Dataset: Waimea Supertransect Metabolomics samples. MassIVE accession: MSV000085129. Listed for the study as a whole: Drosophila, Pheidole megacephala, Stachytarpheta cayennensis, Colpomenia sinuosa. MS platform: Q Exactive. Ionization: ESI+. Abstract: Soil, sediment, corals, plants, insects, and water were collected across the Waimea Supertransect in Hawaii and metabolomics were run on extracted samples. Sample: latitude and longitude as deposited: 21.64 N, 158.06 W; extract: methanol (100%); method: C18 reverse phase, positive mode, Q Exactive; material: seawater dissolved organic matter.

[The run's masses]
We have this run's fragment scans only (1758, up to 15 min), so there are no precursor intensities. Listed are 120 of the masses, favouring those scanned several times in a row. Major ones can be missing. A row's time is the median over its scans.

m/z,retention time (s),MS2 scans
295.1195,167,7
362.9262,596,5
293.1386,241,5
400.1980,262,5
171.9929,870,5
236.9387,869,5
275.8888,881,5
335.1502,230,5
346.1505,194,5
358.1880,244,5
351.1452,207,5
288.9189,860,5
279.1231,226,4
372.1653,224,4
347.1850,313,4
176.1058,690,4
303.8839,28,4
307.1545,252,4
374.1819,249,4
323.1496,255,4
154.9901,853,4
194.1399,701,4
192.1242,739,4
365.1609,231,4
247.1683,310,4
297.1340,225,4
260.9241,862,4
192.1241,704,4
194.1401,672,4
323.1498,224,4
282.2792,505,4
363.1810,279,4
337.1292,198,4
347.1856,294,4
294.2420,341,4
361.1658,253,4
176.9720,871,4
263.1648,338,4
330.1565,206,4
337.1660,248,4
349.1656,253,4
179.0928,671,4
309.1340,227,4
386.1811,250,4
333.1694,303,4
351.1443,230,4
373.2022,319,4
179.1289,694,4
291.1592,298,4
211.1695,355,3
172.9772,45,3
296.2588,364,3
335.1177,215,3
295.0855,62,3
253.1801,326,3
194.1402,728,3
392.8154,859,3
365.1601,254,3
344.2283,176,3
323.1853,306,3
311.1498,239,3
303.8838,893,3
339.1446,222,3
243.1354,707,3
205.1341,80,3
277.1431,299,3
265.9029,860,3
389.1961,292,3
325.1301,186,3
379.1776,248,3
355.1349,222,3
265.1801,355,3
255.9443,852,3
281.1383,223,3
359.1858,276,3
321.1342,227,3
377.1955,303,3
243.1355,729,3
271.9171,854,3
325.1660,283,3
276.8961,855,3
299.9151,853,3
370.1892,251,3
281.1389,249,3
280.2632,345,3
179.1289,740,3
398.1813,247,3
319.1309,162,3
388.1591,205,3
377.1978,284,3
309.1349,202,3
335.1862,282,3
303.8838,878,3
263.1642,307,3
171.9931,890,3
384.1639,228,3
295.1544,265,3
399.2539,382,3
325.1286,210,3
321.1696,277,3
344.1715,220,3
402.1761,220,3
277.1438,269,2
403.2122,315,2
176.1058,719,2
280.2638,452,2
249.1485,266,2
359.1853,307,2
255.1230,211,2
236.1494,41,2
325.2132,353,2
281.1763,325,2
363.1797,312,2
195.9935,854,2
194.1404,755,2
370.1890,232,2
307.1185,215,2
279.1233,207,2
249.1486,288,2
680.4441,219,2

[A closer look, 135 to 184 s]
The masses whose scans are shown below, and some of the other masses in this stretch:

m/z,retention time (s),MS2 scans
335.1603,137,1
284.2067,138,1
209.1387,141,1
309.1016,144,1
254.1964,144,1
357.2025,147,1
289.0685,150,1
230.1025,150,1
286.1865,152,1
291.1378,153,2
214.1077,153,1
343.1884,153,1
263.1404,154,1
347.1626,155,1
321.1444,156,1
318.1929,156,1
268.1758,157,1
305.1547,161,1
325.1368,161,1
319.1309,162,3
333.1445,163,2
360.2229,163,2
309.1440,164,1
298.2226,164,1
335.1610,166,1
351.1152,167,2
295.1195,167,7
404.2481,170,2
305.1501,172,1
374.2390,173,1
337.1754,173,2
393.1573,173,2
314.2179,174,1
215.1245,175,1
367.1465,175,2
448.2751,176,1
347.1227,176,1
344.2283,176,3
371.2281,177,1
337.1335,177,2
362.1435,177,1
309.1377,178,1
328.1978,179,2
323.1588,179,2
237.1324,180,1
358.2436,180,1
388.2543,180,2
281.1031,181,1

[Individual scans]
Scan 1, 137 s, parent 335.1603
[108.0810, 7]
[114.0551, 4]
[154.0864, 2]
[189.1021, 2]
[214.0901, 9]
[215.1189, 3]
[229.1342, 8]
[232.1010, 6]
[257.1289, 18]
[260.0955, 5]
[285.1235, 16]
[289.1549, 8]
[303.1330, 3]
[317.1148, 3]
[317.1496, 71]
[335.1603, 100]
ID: Likely formula C17H22N2O5 ([M+H]+, ion C17H23N2O5+). Estimated probability 0.87.

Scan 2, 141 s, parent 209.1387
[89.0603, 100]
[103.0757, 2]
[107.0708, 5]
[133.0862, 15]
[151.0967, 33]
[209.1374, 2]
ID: Likely formula C9H20O5 ([M+H]+, ion C9H21O5+). Estimated probability 0.97. Likely class: Organooxygen compounds.
Possible structures for C9H20O5 [M+H]+ (probability): COCCOCCOCCOCCO 0.41; 3-[2-[2-(2-hydroxyethoxy)ethoxy]ethoxy]propan-1-ol, OCCCOCCOCCOCCO (in silico) 0.03; not listed 0.56

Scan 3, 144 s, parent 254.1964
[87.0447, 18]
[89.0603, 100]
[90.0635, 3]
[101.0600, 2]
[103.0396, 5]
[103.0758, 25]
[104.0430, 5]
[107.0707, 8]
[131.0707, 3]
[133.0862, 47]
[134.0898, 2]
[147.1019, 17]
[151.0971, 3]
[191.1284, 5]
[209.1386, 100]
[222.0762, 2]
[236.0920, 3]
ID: Losses from the precursor: C2H7N to 209.1386. Likely formula C11H24O5 ([M+NH4]+, ion C11H28NO5+). Estimated probability 0.75. Likely class: Organooxygen compounds.
Possible structures for C11H24O5 [M+NH4]+ (probability): 1-[2-[2-(2-ethoxyethoxy)ethoxy]ethoxy]-2-methoxyethane, CCOCCOCCOCCOCCOC 0.21; not listed 0.79

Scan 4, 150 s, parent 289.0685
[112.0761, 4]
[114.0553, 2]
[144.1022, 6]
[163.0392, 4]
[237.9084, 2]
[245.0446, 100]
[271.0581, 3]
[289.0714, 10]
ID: Best ion formula, uncertain: C13H14NaO6+. This ion alone may not settle the call.

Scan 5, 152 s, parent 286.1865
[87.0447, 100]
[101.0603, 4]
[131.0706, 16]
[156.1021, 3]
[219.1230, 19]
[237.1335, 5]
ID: Likely formula C11H24O7 ([M+NH4]+, ion C11H28NO7+). Estimated probability 0.71.
Possible structures for C11H24O7 [M+NH4]+ (probability): COC(O)COCCOCCOCCOCCO 0.15; not listed 0.85

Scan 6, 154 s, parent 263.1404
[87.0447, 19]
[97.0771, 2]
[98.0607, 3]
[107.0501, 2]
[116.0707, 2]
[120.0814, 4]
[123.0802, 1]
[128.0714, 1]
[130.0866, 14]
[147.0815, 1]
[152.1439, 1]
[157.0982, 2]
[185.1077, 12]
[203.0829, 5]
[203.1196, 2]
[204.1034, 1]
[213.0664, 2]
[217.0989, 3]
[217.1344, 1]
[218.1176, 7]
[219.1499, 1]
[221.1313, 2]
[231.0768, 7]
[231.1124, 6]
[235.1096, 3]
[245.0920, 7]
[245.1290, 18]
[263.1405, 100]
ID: Losses from the precursor: C2H4 to 235.1096, C2H2O to 221.1313, C2H6O to 217.0989, C2H4O2 to 203.1196. The ion is C14H19N2O3+. This scan alone may not settle the call. Estimated probability 0.93.

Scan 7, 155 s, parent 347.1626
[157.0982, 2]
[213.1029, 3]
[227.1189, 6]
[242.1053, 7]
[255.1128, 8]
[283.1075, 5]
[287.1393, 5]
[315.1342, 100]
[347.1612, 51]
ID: [M+H]+ of C18H22N2O5; a weak lead is COc1cc(-c2nc3c(n2O)C(=O)CC(C)(C)C3)cc(OC)c1OC or something close to it. Estimated probability 0.51.

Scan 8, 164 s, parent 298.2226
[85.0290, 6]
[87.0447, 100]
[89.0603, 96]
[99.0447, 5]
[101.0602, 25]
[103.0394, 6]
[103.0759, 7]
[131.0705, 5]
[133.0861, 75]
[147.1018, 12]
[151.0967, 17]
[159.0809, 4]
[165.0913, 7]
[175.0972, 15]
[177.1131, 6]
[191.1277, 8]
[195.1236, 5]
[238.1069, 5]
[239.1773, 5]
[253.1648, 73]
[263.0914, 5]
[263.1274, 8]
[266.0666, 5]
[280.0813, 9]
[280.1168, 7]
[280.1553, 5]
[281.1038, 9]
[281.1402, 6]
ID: Losses from the precursor: C2H7N to 253.1648. Likely formula C13H28O6 ([M+NH4]+, ion C13H32NO6+). Estimated probability 0.86.

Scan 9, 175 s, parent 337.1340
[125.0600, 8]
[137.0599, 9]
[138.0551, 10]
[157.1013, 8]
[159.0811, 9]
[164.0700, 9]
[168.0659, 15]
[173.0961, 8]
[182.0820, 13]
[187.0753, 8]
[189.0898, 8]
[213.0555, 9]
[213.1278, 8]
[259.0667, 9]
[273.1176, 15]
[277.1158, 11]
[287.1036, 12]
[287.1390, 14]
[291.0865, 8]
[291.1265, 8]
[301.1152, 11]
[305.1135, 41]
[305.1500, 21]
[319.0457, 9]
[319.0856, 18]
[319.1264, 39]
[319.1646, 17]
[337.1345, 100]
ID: Losses from the precursor: 2 H2O to 301.1152. Low-mass fragments fit 157.1013 C12H13+.

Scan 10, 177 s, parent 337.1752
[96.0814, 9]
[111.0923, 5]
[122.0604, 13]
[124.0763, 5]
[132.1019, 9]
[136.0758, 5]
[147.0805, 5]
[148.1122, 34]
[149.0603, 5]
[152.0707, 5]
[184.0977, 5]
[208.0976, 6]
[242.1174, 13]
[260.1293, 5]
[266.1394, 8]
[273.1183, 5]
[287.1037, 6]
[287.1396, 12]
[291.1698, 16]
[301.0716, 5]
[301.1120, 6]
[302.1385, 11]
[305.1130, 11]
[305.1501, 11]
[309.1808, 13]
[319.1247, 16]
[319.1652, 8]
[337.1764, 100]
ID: Losses from the precursor: CO to 309.1808, CH4O to 305.1501, H2O + NH3 to 302.1385, CH2O2 to 291.1698. The ion is C17H25N2O5+. This scan alone may not settle the call. Estimated probability 0.91.

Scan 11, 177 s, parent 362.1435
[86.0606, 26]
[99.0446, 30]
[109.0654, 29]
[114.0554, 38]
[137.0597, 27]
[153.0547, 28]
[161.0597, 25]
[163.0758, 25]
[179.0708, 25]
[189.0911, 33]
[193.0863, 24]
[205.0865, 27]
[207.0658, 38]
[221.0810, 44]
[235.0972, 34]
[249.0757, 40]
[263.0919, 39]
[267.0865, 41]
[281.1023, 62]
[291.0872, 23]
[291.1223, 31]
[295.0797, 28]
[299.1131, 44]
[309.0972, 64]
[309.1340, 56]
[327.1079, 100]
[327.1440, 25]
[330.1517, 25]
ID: Losses from the precursor: H2O + NH3 to 327.1079. Best ion formula, uncertain: C15H24NO9+. This scan alone may not settle the call. Estimated probability 0.69.

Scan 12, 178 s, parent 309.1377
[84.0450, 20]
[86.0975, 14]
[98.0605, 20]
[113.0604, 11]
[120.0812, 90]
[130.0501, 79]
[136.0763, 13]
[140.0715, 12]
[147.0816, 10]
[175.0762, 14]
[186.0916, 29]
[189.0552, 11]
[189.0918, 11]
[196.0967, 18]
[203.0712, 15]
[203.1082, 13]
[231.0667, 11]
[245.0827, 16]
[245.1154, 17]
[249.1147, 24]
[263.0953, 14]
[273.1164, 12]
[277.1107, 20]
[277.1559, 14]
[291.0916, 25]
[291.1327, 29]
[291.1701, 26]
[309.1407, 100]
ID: Losses from the precursor: 2 H2O to 273.1164. Low-mass fragments fit 136.0763 C8H10NO+, 120.0812 C8H10N+, 98.0605 C5H8NO+, 86.0975 C5H12N+, 84.0450 C4H6NO+.

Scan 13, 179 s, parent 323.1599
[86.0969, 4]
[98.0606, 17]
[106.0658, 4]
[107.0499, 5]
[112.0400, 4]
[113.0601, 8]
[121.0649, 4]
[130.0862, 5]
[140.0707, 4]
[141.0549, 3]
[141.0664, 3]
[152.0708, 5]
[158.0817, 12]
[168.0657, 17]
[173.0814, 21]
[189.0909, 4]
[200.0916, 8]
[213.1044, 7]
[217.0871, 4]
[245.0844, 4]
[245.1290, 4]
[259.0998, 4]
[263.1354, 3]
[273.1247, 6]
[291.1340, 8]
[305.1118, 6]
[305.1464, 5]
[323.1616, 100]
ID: Losses from the precursor: CH4O to 291.1340. Likely formula C16H22N2O5 ([M+H]+, ion C16H23N2O5+). Estimated probability 0.81. Likely class: Carboxylic acids and derivatives. This scan alone may not settle the call.

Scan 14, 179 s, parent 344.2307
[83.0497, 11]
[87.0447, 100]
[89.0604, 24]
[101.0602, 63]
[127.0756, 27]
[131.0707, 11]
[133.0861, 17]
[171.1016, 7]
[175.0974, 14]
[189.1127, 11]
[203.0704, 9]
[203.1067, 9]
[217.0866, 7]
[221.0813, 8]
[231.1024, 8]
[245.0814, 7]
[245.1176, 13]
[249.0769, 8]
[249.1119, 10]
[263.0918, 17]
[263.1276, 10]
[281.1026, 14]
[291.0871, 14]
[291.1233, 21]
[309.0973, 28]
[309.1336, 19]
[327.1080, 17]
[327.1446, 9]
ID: Low-mass fragments fit 131.0707 C6H11O3+, 101.0602 C5H9O2+, 89.0604 C4H9O2+, 87.0447 C4H7O2+, 83.0497 C5H7O+.

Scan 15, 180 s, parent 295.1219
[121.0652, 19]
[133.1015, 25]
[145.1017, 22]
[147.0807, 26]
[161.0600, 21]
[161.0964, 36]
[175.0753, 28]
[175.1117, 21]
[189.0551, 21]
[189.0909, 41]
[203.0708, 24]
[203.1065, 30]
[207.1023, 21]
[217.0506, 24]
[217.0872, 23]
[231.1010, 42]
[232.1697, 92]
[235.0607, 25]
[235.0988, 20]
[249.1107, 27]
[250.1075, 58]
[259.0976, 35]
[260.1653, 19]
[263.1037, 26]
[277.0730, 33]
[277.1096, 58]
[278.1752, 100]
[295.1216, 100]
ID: Likely metal adduct ion. Estimated probability 0.61.

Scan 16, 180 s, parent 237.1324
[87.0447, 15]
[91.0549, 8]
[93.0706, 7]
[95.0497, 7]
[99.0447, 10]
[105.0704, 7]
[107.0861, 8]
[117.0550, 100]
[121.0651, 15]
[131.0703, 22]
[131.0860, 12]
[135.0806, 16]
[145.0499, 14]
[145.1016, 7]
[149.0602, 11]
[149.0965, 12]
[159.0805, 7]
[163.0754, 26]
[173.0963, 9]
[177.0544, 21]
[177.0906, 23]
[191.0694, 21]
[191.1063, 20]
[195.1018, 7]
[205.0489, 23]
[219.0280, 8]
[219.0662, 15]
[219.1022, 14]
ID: Best ion formula, uncertain: C10H21O6+. This scan alone may not settle the call.

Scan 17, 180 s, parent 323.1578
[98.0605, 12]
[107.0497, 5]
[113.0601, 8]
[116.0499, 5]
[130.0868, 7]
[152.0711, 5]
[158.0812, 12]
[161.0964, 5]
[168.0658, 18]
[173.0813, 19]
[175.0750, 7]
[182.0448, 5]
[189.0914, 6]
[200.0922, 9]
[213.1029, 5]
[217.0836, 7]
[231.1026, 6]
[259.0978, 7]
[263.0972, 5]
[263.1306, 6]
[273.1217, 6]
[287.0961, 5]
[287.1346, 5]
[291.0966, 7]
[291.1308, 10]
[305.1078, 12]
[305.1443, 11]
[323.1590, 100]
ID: Low-mass fragments fit 152.0711 C8H10NO2+, 130.0868 C6H12NO2+, 113.0601 C6H9O2+, 107.0497 C7H7O+, 98.0605 C5H8NO+. Formula candidates: C14H24N2NaO5+, score 0.12.

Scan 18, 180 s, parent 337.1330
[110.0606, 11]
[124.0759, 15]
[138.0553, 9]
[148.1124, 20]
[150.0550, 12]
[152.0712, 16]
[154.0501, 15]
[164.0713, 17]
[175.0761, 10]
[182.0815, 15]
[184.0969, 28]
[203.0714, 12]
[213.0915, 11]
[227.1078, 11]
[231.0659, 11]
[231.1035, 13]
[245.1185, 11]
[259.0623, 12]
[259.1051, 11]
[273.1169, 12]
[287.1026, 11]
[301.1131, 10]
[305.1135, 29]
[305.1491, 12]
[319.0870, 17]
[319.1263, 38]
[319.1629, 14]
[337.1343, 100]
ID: Likely calcium adduct ion: CaC11H27N3O4S+. Estimated probability 0.64.

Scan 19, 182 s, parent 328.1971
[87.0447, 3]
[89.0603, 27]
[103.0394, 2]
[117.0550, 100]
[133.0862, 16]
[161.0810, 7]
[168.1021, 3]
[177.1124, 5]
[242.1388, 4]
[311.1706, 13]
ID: Losses from the precursor: NH3 to 311.1706. [M+NH4]+ of C13H26O8, probably COC(=O)COCCOCCOCCOCCOCCO. Estimated probability 0.73. Likely class: Carboxylic acids and derivatives.
Possible structures for C13H26O8 [M+NH4]+ (probability): COC(=O)COCCOCCOCCOCCOCCO 0.73; not listed 0.27

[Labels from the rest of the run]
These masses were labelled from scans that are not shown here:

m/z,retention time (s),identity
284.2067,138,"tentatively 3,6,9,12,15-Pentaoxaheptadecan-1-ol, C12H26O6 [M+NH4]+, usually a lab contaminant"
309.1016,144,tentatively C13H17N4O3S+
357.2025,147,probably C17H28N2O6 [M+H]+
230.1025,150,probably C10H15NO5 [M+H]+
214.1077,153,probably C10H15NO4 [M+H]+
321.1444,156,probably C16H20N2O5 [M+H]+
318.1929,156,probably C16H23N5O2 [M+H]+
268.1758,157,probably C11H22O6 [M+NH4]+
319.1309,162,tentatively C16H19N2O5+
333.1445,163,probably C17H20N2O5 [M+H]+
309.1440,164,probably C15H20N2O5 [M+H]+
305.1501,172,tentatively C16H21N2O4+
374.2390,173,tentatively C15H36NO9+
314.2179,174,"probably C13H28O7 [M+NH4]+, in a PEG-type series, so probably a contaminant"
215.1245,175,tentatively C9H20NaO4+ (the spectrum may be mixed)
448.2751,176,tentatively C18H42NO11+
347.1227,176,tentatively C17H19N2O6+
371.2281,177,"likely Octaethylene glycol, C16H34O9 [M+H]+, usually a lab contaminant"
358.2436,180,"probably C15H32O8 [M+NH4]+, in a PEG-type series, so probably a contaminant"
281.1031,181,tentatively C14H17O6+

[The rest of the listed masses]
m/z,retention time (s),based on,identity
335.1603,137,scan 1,probably C17H22N2O5 [M+H]+
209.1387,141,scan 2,probably C9H20O5 [M+H]+
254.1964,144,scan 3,probably C11H24O5 [M+NH4]+
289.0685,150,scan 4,tentatively C13H14NaO6+
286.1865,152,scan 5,probably C11H24O7 [M+NH4]+
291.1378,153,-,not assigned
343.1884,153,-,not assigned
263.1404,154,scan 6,probably C14H19N2O3+
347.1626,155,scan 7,"tentatively COc1cc(-c2nc3c(n2O)C(=O)CC(C)(C)C3)cc(OC)c1OC or an isomer, C18H22N2O5 [M+H]+"
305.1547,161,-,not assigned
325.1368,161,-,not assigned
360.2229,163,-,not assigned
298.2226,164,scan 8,probably C13H28O6 [M+NH4]+
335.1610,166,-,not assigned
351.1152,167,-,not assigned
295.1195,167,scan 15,probably a metal adduct ion
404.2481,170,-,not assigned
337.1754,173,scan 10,probably C17H25N2O5+
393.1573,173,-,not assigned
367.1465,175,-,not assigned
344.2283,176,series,"probably an ethoxylated polymer, one of a series 44.026 Da apart in neutral mass"
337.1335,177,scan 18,probably a calcium adduct ion
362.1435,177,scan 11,tentatively C15H24NO9+
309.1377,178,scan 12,not assigned
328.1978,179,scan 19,"likely COC(=O)COCCOCCOCCOCCOCCO, C13H26O8 [M+NH4]+, usually a lab contaminant"
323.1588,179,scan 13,probably C16H22N2O5 [M+H]+
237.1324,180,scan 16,tentatively C10H21O6+
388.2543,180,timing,"probably [M+NH4]+ of the molecule that gives 371.2281 (likely Octaethylene glycol), usually a lab contaminant"

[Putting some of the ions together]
- At 177 s, 2 masses probably come from one molecule, likely Octaethylene glycol (C16H34O9), usually a lab contaminant: 371.2281 [M+H]+ and 388.2543 [M+NH4]+.